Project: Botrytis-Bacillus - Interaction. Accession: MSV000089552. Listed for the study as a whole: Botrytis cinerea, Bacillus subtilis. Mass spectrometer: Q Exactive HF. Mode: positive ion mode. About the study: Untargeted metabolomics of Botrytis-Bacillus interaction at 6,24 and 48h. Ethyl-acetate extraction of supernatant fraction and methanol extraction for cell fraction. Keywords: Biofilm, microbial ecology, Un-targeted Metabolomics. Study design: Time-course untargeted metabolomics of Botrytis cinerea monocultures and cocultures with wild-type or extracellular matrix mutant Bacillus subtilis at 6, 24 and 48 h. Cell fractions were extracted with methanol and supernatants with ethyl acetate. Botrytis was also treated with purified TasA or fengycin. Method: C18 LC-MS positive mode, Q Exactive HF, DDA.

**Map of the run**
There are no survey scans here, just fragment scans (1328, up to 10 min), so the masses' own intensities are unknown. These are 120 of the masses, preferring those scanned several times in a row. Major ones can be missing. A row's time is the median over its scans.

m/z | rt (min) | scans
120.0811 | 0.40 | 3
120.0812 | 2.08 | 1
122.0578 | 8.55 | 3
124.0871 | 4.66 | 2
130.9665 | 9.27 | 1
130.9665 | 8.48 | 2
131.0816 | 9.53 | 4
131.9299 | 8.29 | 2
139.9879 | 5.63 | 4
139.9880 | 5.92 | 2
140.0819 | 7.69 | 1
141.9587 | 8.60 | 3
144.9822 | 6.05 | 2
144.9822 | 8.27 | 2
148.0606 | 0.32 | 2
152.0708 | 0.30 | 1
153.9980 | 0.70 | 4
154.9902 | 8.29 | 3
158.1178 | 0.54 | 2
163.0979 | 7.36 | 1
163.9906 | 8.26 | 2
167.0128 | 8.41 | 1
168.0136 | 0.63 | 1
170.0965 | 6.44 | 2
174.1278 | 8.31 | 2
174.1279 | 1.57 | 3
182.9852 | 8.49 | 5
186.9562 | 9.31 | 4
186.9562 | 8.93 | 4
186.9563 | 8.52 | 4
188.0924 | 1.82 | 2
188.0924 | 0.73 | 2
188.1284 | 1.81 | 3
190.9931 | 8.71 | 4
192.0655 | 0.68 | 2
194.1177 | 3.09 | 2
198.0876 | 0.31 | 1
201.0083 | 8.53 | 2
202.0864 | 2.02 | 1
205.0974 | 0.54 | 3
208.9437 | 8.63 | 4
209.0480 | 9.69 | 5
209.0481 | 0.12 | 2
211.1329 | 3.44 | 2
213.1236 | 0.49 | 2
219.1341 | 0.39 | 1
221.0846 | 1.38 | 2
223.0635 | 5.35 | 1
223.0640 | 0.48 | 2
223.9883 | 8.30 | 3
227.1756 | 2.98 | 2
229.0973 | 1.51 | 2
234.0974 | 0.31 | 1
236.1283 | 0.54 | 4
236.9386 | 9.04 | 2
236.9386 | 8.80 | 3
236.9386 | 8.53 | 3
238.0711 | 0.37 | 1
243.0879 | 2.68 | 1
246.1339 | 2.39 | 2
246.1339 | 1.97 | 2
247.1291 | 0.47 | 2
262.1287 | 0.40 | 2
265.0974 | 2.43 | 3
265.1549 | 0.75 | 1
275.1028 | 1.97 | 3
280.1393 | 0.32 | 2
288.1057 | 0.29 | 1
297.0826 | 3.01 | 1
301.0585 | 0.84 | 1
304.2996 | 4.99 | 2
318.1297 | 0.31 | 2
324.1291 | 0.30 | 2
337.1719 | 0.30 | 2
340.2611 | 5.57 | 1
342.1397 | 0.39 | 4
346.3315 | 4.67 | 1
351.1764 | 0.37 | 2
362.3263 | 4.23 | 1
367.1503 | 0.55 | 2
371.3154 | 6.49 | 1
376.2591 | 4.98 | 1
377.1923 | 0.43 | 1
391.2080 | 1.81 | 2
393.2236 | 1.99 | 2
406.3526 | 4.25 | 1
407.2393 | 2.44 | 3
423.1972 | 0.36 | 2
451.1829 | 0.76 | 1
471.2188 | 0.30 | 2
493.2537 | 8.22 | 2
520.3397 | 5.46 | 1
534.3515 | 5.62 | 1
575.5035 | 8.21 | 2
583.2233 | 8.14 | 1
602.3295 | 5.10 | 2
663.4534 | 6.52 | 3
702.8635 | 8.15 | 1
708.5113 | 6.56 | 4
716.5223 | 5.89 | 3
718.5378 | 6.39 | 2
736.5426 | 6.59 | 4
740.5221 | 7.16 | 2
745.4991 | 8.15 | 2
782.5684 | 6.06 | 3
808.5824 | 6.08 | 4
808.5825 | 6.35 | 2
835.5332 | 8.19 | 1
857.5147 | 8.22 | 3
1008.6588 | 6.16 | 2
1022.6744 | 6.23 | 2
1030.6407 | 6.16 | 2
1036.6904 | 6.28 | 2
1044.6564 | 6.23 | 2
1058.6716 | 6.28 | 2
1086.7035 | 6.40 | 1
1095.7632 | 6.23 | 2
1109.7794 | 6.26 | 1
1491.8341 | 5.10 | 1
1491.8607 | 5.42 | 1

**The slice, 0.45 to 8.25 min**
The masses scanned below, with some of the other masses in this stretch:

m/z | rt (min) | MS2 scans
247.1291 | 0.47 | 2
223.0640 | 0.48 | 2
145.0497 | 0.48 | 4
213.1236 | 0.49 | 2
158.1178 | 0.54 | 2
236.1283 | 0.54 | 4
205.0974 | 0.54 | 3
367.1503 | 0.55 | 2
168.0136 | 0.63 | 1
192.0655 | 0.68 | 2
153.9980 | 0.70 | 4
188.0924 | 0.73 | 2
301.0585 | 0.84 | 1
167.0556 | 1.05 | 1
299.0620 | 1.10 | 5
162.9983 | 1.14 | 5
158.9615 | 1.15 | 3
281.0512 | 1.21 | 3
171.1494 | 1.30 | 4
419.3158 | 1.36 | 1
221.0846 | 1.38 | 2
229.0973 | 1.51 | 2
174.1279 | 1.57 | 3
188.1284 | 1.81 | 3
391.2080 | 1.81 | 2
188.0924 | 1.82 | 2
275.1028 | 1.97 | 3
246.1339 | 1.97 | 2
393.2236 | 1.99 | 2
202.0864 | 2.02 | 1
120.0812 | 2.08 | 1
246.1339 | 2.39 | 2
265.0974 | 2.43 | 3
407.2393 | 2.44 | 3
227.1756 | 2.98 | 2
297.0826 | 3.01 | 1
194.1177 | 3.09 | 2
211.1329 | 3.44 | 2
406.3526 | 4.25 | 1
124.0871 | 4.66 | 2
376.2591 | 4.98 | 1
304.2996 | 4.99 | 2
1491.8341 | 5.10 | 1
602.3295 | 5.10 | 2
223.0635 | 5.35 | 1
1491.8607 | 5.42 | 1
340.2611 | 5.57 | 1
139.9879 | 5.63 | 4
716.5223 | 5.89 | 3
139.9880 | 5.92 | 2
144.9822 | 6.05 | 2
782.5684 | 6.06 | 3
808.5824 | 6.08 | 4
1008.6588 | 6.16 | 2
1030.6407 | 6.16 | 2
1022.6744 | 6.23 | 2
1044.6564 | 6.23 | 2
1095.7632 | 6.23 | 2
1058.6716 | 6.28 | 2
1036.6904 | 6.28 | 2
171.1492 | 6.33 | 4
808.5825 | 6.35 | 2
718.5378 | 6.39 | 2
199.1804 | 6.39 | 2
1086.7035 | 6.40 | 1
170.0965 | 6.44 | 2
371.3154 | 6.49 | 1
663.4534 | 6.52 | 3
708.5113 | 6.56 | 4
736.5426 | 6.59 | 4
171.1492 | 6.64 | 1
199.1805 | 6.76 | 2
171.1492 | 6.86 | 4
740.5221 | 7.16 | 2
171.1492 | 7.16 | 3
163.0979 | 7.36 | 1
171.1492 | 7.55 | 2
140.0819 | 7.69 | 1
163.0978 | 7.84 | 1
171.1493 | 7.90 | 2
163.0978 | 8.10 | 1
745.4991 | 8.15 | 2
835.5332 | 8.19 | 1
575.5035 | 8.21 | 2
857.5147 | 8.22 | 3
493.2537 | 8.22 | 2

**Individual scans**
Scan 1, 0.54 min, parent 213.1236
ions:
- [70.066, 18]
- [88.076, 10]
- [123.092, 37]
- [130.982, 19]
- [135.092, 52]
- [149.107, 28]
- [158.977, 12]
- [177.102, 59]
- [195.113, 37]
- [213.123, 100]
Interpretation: C10H17N2O3+; most likely C10H16N2O3 as [M+H]+. No structure assigned. (p = 0.95). Likely class: Diazines.
Annotated peaks: 213.123 C10H17N2O3+ precursor | 195.113 C10H15N2O2+ (H2O lost) | 177.102 C10H13N2O+ (2 H2O lost) | 149.107 C9H13N2+ (CH2O2 + H2O lost) | 135.092 C8H11N2+ (C2H6O3 lost) | 123.092 C7H11N2+ (C3H6O3 lost) | 88.076 C4H10NO+ | 70.066 C4H8N+
Ranked candidates for C10H16N2O3 [M+H]+: Cc1cnc(C)c(CC(O)C(O)CO)n1 (in silico), p=0.08 | 4-(5,6-dimethylpyrazin-2-yl)butane-1,2,3-triol, Cc1ncc(CC(O)C(O)CO)nc1C, p=0.07 | Cc1cnc(CC(O)C(O)CO)c(C)n1 (in silico), p=0.04 | not listed, p=0.81

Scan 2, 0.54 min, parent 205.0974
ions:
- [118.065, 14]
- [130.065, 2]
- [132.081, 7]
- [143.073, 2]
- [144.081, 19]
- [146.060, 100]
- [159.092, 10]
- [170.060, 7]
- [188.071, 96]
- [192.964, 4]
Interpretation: Putatively Tryptophan (C11H12N2O2, [M+H]+): NC(Cc1c[nH]c2ccccc12)C(=O)O The isomer O=C(O)CNCc1c[nH]c2ccccc12 fits about as well. Belongs to Organoheterocyclic compounds > Indoles and derivatives.
Annotated peaks: 188.071 C11H10NO2+ (NH3 lost) | 170.060 C11H8NO+ (H2O + NH3 lost) | 159.092 C10H11N2+ (CH2O2 lost) | 146.060 C9H8NO+ (C2H5NO lost) | 144.081 C10H10N+ (CH3NO2 lost) | 132.081 C9H10N+ (C2H3NO2 lost) | 130.065 C9H8N+ (C2H5NO2 lost) | 118.065 C8H8N+ (C3H5NO2 lost)

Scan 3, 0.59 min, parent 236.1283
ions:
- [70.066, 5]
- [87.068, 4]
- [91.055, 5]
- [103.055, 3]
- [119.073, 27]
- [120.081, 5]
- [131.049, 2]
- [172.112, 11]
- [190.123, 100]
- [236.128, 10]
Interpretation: C13H18NO3+; most likely C13H17NO3 as [M+H]+. No structure assigned. (p = 1.00). Likely class: Carboxylic acids and derivatives.
Annotated peaks: 236.128 C13H18NO3+ precursor | 190.123 C12H16NO+ (CH2O2 lost) | 172.112 C12H14N+ (CH2O2 + H2O lost) | 120.081 C8H10N+ | 119.073 C8H9N+• | 91.055 C7H7+ | 70.066 C4H8N+
Ranked candidates for C13H17NO3 [M+H]+: CC(=O)C(C)NC(Cc1ccccc1)C(=O)O (in silico), p=0.19 | not listed, p=0.81

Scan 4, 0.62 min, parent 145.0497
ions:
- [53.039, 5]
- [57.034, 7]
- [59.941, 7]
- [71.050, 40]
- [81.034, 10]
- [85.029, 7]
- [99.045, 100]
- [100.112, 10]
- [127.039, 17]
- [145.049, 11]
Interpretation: Ion formula C6H9O4+; adduct and structure open. May be an in-source fragment. (p = 1.00).
Annotated peaks: 145.049 C6H9O4+ precursor | 127.039 C6H7O3+ (H2O lost) | 99.045 C5H7O2+ (CH2O2 lost) | 85.029 C4H5O2+ (C2H4O2 lost) | 81.034 C5H5O+ (CH2O2 + H2O lost) | 71.050 C4H7O+ (C2H2O3 lost) | 57.034 C3H5O+ (C3H4O3 lost) | 53.039 C4H5+ (C2H4O4 lost)

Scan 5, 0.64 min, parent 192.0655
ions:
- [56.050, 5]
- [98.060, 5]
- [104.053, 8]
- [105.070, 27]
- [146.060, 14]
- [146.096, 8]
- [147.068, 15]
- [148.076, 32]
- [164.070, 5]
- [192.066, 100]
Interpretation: C10H10NO3+; most likely C10H9NO3 as [M+H]+. No structure assigned. (p = 0.88).
Annotated peaks: 192.066 C10H10NO3+ precursor | 148.076 C9H10NO+ (CO2 lost) | 147.068 C9H9NO+• | 146.060 C9H8NO+ (CH2O2 lost) | 105.070 C8H9+ (C2HNO3 lost) | 56.050 C3H6N+
Ranked candidates for C10H9NO3 [M+H]+: 5-hydroxyindole-3-acetic acid, O=C(O)Cc1c[nH]c2ccc(O)cc12, p=0.27 | not listed, p=0.73

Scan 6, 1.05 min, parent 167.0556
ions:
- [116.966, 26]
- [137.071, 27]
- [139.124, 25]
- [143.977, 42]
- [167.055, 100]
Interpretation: Likely inorganic or metal-containing ion. This scan alone may not settle the call. (p = 0.78)

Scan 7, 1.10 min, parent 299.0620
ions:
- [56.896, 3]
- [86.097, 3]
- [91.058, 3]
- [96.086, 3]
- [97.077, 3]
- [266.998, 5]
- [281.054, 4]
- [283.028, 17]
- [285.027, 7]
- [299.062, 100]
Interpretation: Likely metal adduct ion. (p = 0.52)

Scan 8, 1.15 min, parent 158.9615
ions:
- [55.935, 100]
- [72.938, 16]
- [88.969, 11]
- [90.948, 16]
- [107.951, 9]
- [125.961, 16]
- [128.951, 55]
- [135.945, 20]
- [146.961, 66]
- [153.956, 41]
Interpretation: Likely salt cluster ion. (p = 0.80)

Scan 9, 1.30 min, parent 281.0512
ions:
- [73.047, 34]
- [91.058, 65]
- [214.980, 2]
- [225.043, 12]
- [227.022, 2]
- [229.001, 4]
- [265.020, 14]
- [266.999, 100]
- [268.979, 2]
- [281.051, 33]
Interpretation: Likely siloxane background ion. (p = 0.95)

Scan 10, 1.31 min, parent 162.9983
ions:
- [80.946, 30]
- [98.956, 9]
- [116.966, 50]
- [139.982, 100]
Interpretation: Likely inorganic or metal-containing ion. (p = 0.80)

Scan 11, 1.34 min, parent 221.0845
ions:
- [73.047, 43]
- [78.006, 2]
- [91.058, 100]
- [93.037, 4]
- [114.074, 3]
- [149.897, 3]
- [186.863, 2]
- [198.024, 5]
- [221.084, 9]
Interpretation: Likely metal adduct ion. (p = 0.97)

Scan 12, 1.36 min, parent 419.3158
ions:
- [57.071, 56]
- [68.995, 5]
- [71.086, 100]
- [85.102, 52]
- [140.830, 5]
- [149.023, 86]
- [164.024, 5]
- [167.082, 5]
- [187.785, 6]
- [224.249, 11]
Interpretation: C26H43O4+; most likely C26H42O4 as [M+H]+. No structure assigned. (p = 0.97). Likely class: Benzene and substituted derivatives.
Annotated peaks: 149.023 C8H5O3+ | 85.102 C6H13+ | 71.086 C5H11+ | 57.071 C4H9+

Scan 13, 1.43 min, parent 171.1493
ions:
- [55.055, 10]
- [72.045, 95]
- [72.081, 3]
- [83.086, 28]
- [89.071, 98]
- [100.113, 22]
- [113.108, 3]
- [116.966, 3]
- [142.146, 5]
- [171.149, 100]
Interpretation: C9H19N2O+; most likely C9H18N2O as [M+H]+. No structure assigned. (p = 0.89).
Annotated peaks: 171.149 C9H19N2O+ precursor | 100.113 C6H14N+ (C3H5NO lost) | 89.071 C3H9N2O+ (C6H10 lost) | 83.086 C6H11+ (C3H8N2O lost) | 72.045 C3H6NO+ (C6H13N lost) | 55.055 C4H7+
Ranked candidates for C9H18N2O [M+H]+: 3-Cyclohexyl-1,1-dimethylurea, CN(C)C(=O)NC1CCCCC1, p=0.28 | not listed, p=0.72

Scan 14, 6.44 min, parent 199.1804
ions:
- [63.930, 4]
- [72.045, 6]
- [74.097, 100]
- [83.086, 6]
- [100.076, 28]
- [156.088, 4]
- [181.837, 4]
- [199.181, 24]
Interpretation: Ion formula C11H23N2O+; adduct and structure open. (p = 1.00). Likely class: Organic carbonic acids and derivatives. May be an in-source fragment.
Annotated peaks: 199.181 C11H23N2O+ precursor | 100.076 C5H10NO+ (C6H13N lost) | 83.086 C6H11+ | 74.097 C4H12N+ | 72.045 C3H6NO+

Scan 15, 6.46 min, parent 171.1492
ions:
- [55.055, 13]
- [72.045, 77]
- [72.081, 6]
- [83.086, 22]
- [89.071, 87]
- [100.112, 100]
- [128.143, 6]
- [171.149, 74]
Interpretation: C9H19N2O+; most likely C9H18N2O as [M+H]+. No structure assigned. (p = 0.92).
Annotated peaks: 171.149 C9H19N2O+ precursor | 128.143 C8H18N+ (HNCO lost) | 100.112 C6H14N+ (C3H5NO lost) | 89.071 C3H9N2O+ (C6H10 lost) | 83.086 C6H11+ (C3H8N2O lost) | 72.081 C4H10N+ (C5H9NO lost) | 72.045 C3H6NO+ (C6H13N lost) | 55.055 C4H7+

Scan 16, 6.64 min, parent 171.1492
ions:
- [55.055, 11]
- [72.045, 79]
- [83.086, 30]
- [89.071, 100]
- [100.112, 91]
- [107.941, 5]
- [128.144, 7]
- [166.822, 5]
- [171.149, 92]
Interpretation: C9H19N2O+; most likely C9H18N2O as [M+H]+. No structure assigned. (p = 0.92).
Annotated peaks: 171.149 C9H19N2O+ precursor | 128.144 C8H18N+ (HNCO lost) | 100.112 C6H14N+ (C3H5NO lost) | 89.071 C3H9N2O+ (C6H10 lost) | 83.086 C6H11+ (C3H8N2O lost) | 72.045 C3H6NO+ (C6H13N lost) | 55.055 C4H7+

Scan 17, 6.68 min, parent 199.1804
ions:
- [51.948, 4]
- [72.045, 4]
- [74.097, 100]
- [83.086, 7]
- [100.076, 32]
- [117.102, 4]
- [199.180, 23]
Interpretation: C11H23N2O+; most likely C11H22N2O as [M+H]+. No structure assigned. (p = 0.96). Likely class: Organic carbonic acids and derivatives.
Annotated peaks: 199.180 C11H23N2O+ precursor | 117.102 C5H13N2O+ (C6H10 lost) | 100.076 C5H10NO+ (C6H13N lost) | 83.086 C6H11+ | 74.097 C4H12N+ | 72.045 C3H6NO+
Ranked candidates for C11H22N2O [M+H]+: 3-cyclohexyl-1,1-diethylurea, CCN(CC)C(=O)NC1CCCCC1, p=0.20 | not listed, p=0.80

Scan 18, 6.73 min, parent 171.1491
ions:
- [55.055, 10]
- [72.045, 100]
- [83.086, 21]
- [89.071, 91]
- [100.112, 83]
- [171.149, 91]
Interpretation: C9H19N2O+; most likely C9H18N2O as [M+H]+. No structure assigned. (p = 0.93).
Annotated peaks: 171.149 C9H19N2O+ precursor | 100.112 C6H14N+ (C3H5NO lost) | 89.071 C3H9N2O+ (C6H10 lost) | 83.086 C6H11+ (C3H8N2O lost) | 72.045 C3H6NO+ (C6H13N lost) | 55.055 C4H7+

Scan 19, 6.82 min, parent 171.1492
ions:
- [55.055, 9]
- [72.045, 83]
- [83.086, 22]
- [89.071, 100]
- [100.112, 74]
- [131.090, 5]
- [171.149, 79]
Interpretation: C9H19N2O+; most likely C9H18N2O as [M+H]+. No structure assigned. (p = 0.93).
Annotated peaks: 171.149 C9H19N2O+ precursor | 100.112 C6H14N+ (C3H5NO lost) | 89.071 C3H9N2O+ (C6H10 lost) | 83.086 C6H11+ (C3H8N2O lost) | 72.045 C3H6NO+ (C6H13N lost) | 55.055 C4H7+

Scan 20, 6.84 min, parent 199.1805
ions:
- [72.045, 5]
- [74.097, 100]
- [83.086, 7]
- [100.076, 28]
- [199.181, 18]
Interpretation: C11H23N2O+; most likely C11H22N2O as [M+H]+. No structure assigned. (p = 0.96). Likely class: Organic carbonic acids and derivatives.
Annotated peaks: 199.181 C11H23N2O+ precursor | 100.076 C5H10NO+ (C6H13N lost) | 83.086 C6H11+ | 74.097 C4H12N+ | 72.045 C3H6NO+
Ranked candidates for C11H22N2O [M+H]+: 3-cyclohexyl-1,1-diethylurea, CCN(CC)C(=O)NC1CCCCC1, p=0.20 | not listed, p=0.80

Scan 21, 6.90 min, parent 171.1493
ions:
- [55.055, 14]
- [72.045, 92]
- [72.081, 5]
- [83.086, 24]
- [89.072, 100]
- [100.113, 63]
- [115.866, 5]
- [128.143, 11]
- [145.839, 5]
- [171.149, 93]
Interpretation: C9H19N2O+; most likely C9H18N2O as [M+H]+. No structure assigned. (p = 0.92).
Annotated peaks: 171.149 C9H19N2O+ precursor | 100.113 C6H14N+ (C3H5NO lost) | 89.072 C3H9N2O+ (C6H10 lost) | 83.086 C6H11+ (C3H8N2O lost) | 72.081 C4H10N+ (C5H9NO lost) | 72.045 C3H6NO+ (C6H13N lost) | 55.055 C4H7+

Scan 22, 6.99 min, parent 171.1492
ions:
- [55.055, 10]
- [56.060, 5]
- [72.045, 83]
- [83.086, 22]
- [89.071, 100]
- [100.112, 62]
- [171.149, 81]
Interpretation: C9H19N2O+; most likely C9H18N2O as [M+H]+. No structure assigned. (p = 0.93).
Annotated peaks: 171.149 C9H19N2O+ precursor | 100.112 C6H14N+ (C3H5NO lost) | 89.071 C3H9N2O+ (C6H10 lost) | 83.086 C6H11+ (C3H8N2O lost) | 72.045 C3H6NO+ (C6H13N lost) | 55.055 C4H7+

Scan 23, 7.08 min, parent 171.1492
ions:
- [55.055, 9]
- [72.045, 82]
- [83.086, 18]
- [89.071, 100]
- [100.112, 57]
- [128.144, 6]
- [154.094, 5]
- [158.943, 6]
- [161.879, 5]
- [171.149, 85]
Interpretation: C9H19N2O+; most likely C9H18N2O as [M+H]+. No structure assigned. (p = 0.92).
Annotated peaks: 171.149 C9H19N2O+ precursor | 128.144 C8H18N+ (HNCO lost) | 100.112 C6H14N+ (C3H5NO lost) | 89.071 C3H9N2O+ (C6H10 lost) | 83.086 C6H11+ (C3H8N2O lost) | 72.045 C3H6NO+ (C6H13N lost) | 55.055 C4H7+

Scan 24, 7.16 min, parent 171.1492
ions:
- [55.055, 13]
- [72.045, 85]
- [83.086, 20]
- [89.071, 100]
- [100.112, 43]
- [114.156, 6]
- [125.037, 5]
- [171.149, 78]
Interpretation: C9H19N2O+; most likely C9H18N2O as [M+H]+. No structure assigned. (p = 0.92).
Annotated peaks: 171.149 C9H19N2O+ precursor | 100.112 C6H14N+ (C3H5NO lost) | 89.071 C3H9N2O+ (C6H10 lost) | 83.086 C6H11+ (C3H8N2O lost) | 72.045 C3H6NO+ (C6H13N lost) | 55.055 C4H7+

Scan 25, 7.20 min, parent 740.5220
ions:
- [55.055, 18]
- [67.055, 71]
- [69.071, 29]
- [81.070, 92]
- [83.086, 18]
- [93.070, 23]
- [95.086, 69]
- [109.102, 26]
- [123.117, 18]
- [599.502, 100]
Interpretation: PE 36:4, C41H74NO8P, [M+H]+; phosphatidylethanolamine by its class-specific fragments.
Annotated peaks: 123.117 C9H15+ | 109.102 C8H13+ | 95.086 C7H11+ | 93.070 C7H9+ | 83.086 C6H11+ | 81.070 C6H9+ | 69.071 C5H9+ | 67.055 C5H7+ | 55.055 C4H7+

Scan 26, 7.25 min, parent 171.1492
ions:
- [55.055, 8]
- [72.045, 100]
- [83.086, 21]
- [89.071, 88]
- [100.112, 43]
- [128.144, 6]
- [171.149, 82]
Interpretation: C9H19N2O+; most likely C9H18N2O as [M+H]+. No structure assigned. (p = 0.92).
Annotated peaks: 171.149 C9H19N2O+ precursor | 128.144 C8H18N+ (HNCO lost) | 100.112 C6H14N+ (C3H5NO lost) | 89.071 C3H9N2O+ (C6H10 lost) | 83.086 C6H11+ (C3H8N2O lost) | 72.045 C3H6NO+ (C6H13N lost) | 55.055 C4H7+

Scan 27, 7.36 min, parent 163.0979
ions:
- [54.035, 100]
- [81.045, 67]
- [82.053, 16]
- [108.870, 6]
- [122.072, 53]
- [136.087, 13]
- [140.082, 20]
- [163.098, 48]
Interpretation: Ion formula C8H11N4+; adduct and structure open. (p = 1.00).
Annotated peaks: 163.098 C8H11N4+ precursor | 136.087 C7H10N3+ (HCN lost) | 122.072 C6H8N3+ (C2H3N lost) | 81.045 C4H5N2+ (C4H6N2 lost) | 54.035 C3H4N+

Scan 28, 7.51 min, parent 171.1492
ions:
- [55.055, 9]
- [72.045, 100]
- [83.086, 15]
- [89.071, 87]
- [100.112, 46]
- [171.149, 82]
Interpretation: C9H19N2O+; most likely C9H18N2O as [M+H]+. No structure assigned. (p = 0.93).
Annotated peaks: 171.149 C9H19N2O+ precursor | 100.112 C6H14N+ (C3H5NO lost) | 89.071 C3H9N2O+ (C6H10 lost) | 83.086 C6H11+ (C3H8N2O lost) | 72.045 C3H6NO+ (C6H13N lost) | 55.055 C4H7+

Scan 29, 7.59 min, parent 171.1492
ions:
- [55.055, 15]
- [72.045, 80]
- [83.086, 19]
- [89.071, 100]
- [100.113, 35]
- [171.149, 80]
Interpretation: C9H19N2O+; most likely C9H18N2O as [M+H]+. No structure assigned. (p = 0.94).
Annotated peaks: 171.149 C9H19N2O+ precursor | 100.113 C6H14N+ (C3H5NO lost) | 89.071 C3H9N2O+ (C6H10 lost) | 83.086 C6H11+ (C3H8N2O lost) | 72.045 C3H6NO+ (C6H13N lost) | 55.055 C4H7+
Ranked candidates for C9H18N2O [M+H]+: 3-Cyclohexyl-1,1-dimethylurea, CN(C)C(=O)NC1CCCCC1, p=0.23 | 1-ethyl-3-(3-methylcyclopentyl)urea, CCNC(=O)NC1CCC(C)C1, p=0.04 | not listed, p=0.73

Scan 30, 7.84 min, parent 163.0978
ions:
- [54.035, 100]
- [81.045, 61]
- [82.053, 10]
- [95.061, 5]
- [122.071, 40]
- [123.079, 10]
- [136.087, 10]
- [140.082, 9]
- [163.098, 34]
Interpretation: Ion formula C8H11N4+; adduct and structure open. (p = 1.00).
Annotated peaks: 163.098 C8H11N4+ precursor | 136.087 C7H10N3+ (HCN lost) | 122.071 C6H8N3+ (C2H3N lost) | 95.061 C5H7N2+ (C3H4N2 lost) | 81.045 C4H5N2+ (C4H6N2 lost) | 54.035 C3H4N+

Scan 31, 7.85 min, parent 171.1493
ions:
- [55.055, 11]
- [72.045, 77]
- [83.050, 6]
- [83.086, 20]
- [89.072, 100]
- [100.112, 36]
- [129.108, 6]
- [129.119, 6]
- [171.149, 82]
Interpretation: C9H19N2O+; most likely C9H18N2O as [M+H]+. No structure assigned. (p = 0.92).
Annotated peaks: 171.149 C9H19N2O+ precursor | 100.112 C6H14N+ (C3H5NO lost) | 89.072 C3H9N2O+ (C6H10 lost) | 83.086 C6H11+ (C3H8N2O lost) | 83.050 C5H7O+ (C4H12N2 lost) | 72.045 C3H6NO+ (C6H13N lost) | 55.055 C4H7+

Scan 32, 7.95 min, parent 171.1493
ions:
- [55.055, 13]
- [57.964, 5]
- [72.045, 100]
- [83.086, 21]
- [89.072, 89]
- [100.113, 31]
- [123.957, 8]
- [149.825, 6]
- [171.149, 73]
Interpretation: C9H19N2O+; most likely C9H18N2O as [M+H]+. No structure assigned. (p = 0.92).
Annotated peaks: 171.149 C9H19N2O+ precursor | 100.113 C6H14N+ (C3H5NO lost) | 89.072 C3H9N2O+ (C6H10 lost) | 83.086 C6H11+ (C3H8N2O lost) | 72.045 C3H6NO+ (C6H13N lost) | 55.055 C4H7+

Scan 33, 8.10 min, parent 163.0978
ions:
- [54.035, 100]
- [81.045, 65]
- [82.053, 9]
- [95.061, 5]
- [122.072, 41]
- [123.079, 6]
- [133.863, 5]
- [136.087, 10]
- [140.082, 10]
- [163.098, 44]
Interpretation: Ion formula C8H11N4+; adduct and structure open. (p = 1.00).
Annotated peaks: 163.098 C8H11N4+ precursor | 136.087 C7H10N3+ (HCN lost) | 122.072 C6H8N3+ (C2H3N lost) | 95.061 C5H7N2+ (C3H4N2 lost) | 81.045 C4H5N2+ (C4H6N2 lost) | 54.035 C3H4N+

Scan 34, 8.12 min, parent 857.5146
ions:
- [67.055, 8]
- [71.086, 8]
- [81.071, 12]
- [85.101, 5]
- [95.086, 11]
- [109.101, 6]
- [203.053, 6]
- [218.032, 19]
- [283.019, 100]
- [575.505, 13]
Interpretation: C43H79NaO13P+; most likely C43H79O13P as [M+Na]+. No structure assigned. (p = 0.96). Likely class: Glycerophospholipids.
Annotated peaks: 575.505 C37H67O4+ | 283.019 C6H13NaO9P+ | 203.053 C6H12NaO6+ | 109.101 C8H13+ | 95.086 C7H11+ | 85.101 C6H13+ | 81.071 C6H9+ | 71.086 C5H11+ | 67.055 C5H7+

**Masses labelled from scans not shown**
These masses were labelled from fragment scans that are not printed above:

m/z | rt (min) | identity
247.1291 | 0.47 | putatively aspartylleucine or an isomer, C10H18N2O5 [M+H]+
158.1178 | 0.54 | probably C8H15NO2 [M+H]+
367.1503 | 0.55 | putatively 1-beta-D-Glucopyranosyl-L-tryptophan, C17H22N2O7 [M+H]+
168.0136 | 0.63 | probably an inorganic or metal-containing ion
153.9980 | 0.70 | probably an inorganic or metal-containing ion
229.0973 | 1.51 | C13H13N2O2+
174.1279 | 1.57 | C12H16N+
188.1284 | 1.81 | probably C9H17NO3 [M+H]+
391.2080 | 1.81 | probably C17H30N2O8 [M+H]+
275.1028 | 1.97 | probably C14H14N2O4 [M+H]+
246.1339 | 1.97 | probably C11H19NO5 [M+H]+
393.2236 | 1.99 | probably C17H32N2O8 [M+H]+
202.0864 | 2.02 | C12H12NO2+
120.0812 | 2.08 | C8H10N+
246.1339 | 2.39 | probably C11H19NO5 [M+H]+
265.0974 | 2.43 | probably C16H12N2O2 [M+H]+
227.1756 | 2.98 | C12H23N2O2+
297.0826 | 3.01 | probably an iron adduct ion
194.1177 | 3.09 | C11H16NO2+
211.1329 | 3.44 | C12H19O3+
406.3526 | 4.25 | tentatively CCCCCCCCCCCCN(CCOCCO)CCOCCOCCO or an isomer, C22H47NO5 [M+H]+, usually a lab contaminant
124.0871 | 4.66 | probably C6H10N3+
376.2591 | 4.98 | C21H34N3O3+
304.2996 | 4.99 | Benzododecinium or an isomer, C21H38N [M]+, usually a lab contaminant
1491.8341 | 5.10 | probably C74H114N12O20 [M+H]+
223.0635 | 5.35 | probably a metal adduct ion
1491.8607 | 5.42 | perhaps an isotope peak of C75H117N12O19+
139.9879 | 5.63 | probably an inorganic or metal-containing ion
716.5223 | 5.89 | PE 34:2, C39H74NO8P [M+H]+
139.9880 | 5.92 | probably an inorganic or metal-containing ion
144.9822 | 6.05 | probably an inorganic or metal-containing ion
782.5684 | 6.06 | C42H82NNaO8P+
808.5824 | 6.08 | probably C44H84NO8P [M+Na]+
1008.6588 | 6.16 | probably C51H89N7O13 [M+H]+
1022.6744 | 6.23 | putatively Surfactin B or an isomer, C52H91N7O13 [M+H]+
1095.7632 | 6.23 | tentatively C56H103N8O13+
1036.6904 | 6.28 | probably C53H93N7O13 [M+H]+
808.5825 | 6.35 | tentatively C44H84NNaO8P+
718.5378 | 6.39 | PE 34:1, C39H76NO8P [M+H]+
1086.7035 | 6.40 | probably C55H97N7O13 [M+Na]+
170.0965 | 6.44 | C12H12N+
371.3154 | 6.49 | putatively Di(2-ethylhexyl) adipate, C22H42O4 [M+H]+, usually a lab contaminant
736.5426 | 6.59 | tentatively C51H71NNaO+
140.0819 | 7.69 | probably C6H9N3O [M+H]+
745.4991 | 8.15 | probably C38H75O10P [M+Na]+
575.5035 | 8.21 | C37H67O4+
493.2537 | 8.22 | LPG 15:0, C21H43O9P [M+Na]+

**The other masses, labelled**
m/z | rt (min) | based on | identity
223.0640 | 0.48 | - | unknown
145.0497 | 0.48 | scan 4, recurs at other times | C6H9O4+ (perhaps background, or a peak's tail)
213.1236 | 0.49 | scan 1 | probably C10H16N2O3 [M+H]+
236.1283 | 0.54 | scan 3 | probably C13H17NO3 [M+H]+
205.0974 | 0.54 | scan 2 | putatively Tryptophan or an isomer, C11H12N2O2 [M+H]+
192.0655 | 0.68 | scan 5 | probably C10H9NO3 [M+H]+
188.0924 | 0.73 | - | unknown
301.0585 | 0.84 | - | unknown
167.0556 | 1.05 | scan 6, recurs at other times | probably an inorganic or metal-containing ion (perhaps background, or a peak's tail)
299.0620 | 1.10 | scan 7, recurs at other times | probably a metal adduct ion (perhaps background, or a peak's tail)
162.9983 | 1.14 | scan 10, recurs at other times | probably an inorganic or metal-containing ion (perhaps background, or a peak's tail)
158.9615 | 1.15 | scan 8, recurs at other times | probably a salt cluster ion (perhaps background, or a peak's tail)
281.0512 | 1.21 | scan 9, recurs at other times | probably a siloxane background ion (perhaps background, or a peak's tail)
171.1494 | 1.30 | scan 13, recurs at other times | probably C9H18N2O [M+H]+ (perhaps background, or a peak's tail)
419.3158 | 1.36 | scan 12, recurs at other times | probably C26H42O4 [M+H]+ (perhaps background, or a peak's tail)
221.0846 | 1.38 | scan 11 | probably a metal adduct ion
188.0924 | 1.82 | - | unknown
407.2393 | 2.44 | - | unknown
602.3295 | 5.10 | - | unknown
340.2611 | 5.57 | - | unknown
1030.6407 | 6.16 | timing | probably [M+Na]+ of the molecule that gives 1008.6588 (C51H89N7O13)
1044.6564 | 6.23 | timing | probably [M+Na]+ of the molecule that gives 1022.6744 (putatively Surfactin B or an isomer)
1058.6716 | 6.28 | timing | probably [M+Na]+ of the molecule that gives 1036.6904 (C53H93N7O13)
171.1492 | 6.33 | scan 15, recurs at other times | probably C9H18N2O [M+H]+ (perhaps background, or a peak's tail)
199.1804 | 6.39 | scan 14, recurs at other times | C11H23N2O+ (perhaps background, or a peak's tail)
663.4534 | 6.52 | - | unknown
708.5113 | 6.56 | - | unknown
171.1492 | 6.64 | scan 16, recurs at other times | probably C9H18N2O [M+H]+ (perhaps background, or a peak's tail)
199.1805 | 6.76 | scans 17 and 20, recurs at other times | probably C11H22N2O [M+H]+ (perhaps background, or a peak's tail)
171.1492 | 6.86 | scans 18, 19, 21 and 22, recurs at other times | probably C9H18N2O [M+H]+ (perhaps background, or a peak's tail)
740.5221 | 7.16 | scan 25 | PE 36:4, C41H74NO8P [M+H]+
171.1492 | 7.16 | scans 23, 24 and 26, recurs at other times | probably C9H18N2O [M+H]+ (perhaps background, or a peak's tail)
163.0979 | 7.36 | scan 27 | C8H11N4+
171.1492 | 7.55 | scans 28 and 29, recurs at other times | probably C9H18N2O [M+H]+ (perhaps background, or a peak's tail)
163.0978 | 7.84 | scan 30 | C8H11N4+
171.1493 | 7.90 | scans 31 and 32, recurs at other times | probably C9H18N2O [M+H]+ (perhaps background, or a peak's tail)
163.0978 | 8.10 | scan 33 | C8H11N4+
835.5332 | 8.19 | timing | probably [M+H]+ of the molecule that gives 857.5147 (C43H79O13P)
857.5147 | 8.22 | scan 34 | probably C43H79O13P [M+Na]+

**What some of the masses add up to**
- At 6.16 min, 2 masses probably come from one molecule, C51H89N7O13: 1008.6588 [M+H]+ and 1030.6407 [M+Na]+.
- At 6.23 min, 2 masses probably come from one molecule, putatively Surfactin B or an isomer (C52H91N7O13): 1022.6744 [M+H]+ and 1044.6564 [M+Na]+.
- At 6.28 min, 2 masses probably come from one molecule, C53H93N7O13: 1036.6904 [M+H]+ and 1058.6716 [M+Na]+.
- At 8.22 min, 2 masses probably come from one molecule, C43H79O13P: 857.5147 [M+Na]+ and 835.5332 [M+H]+.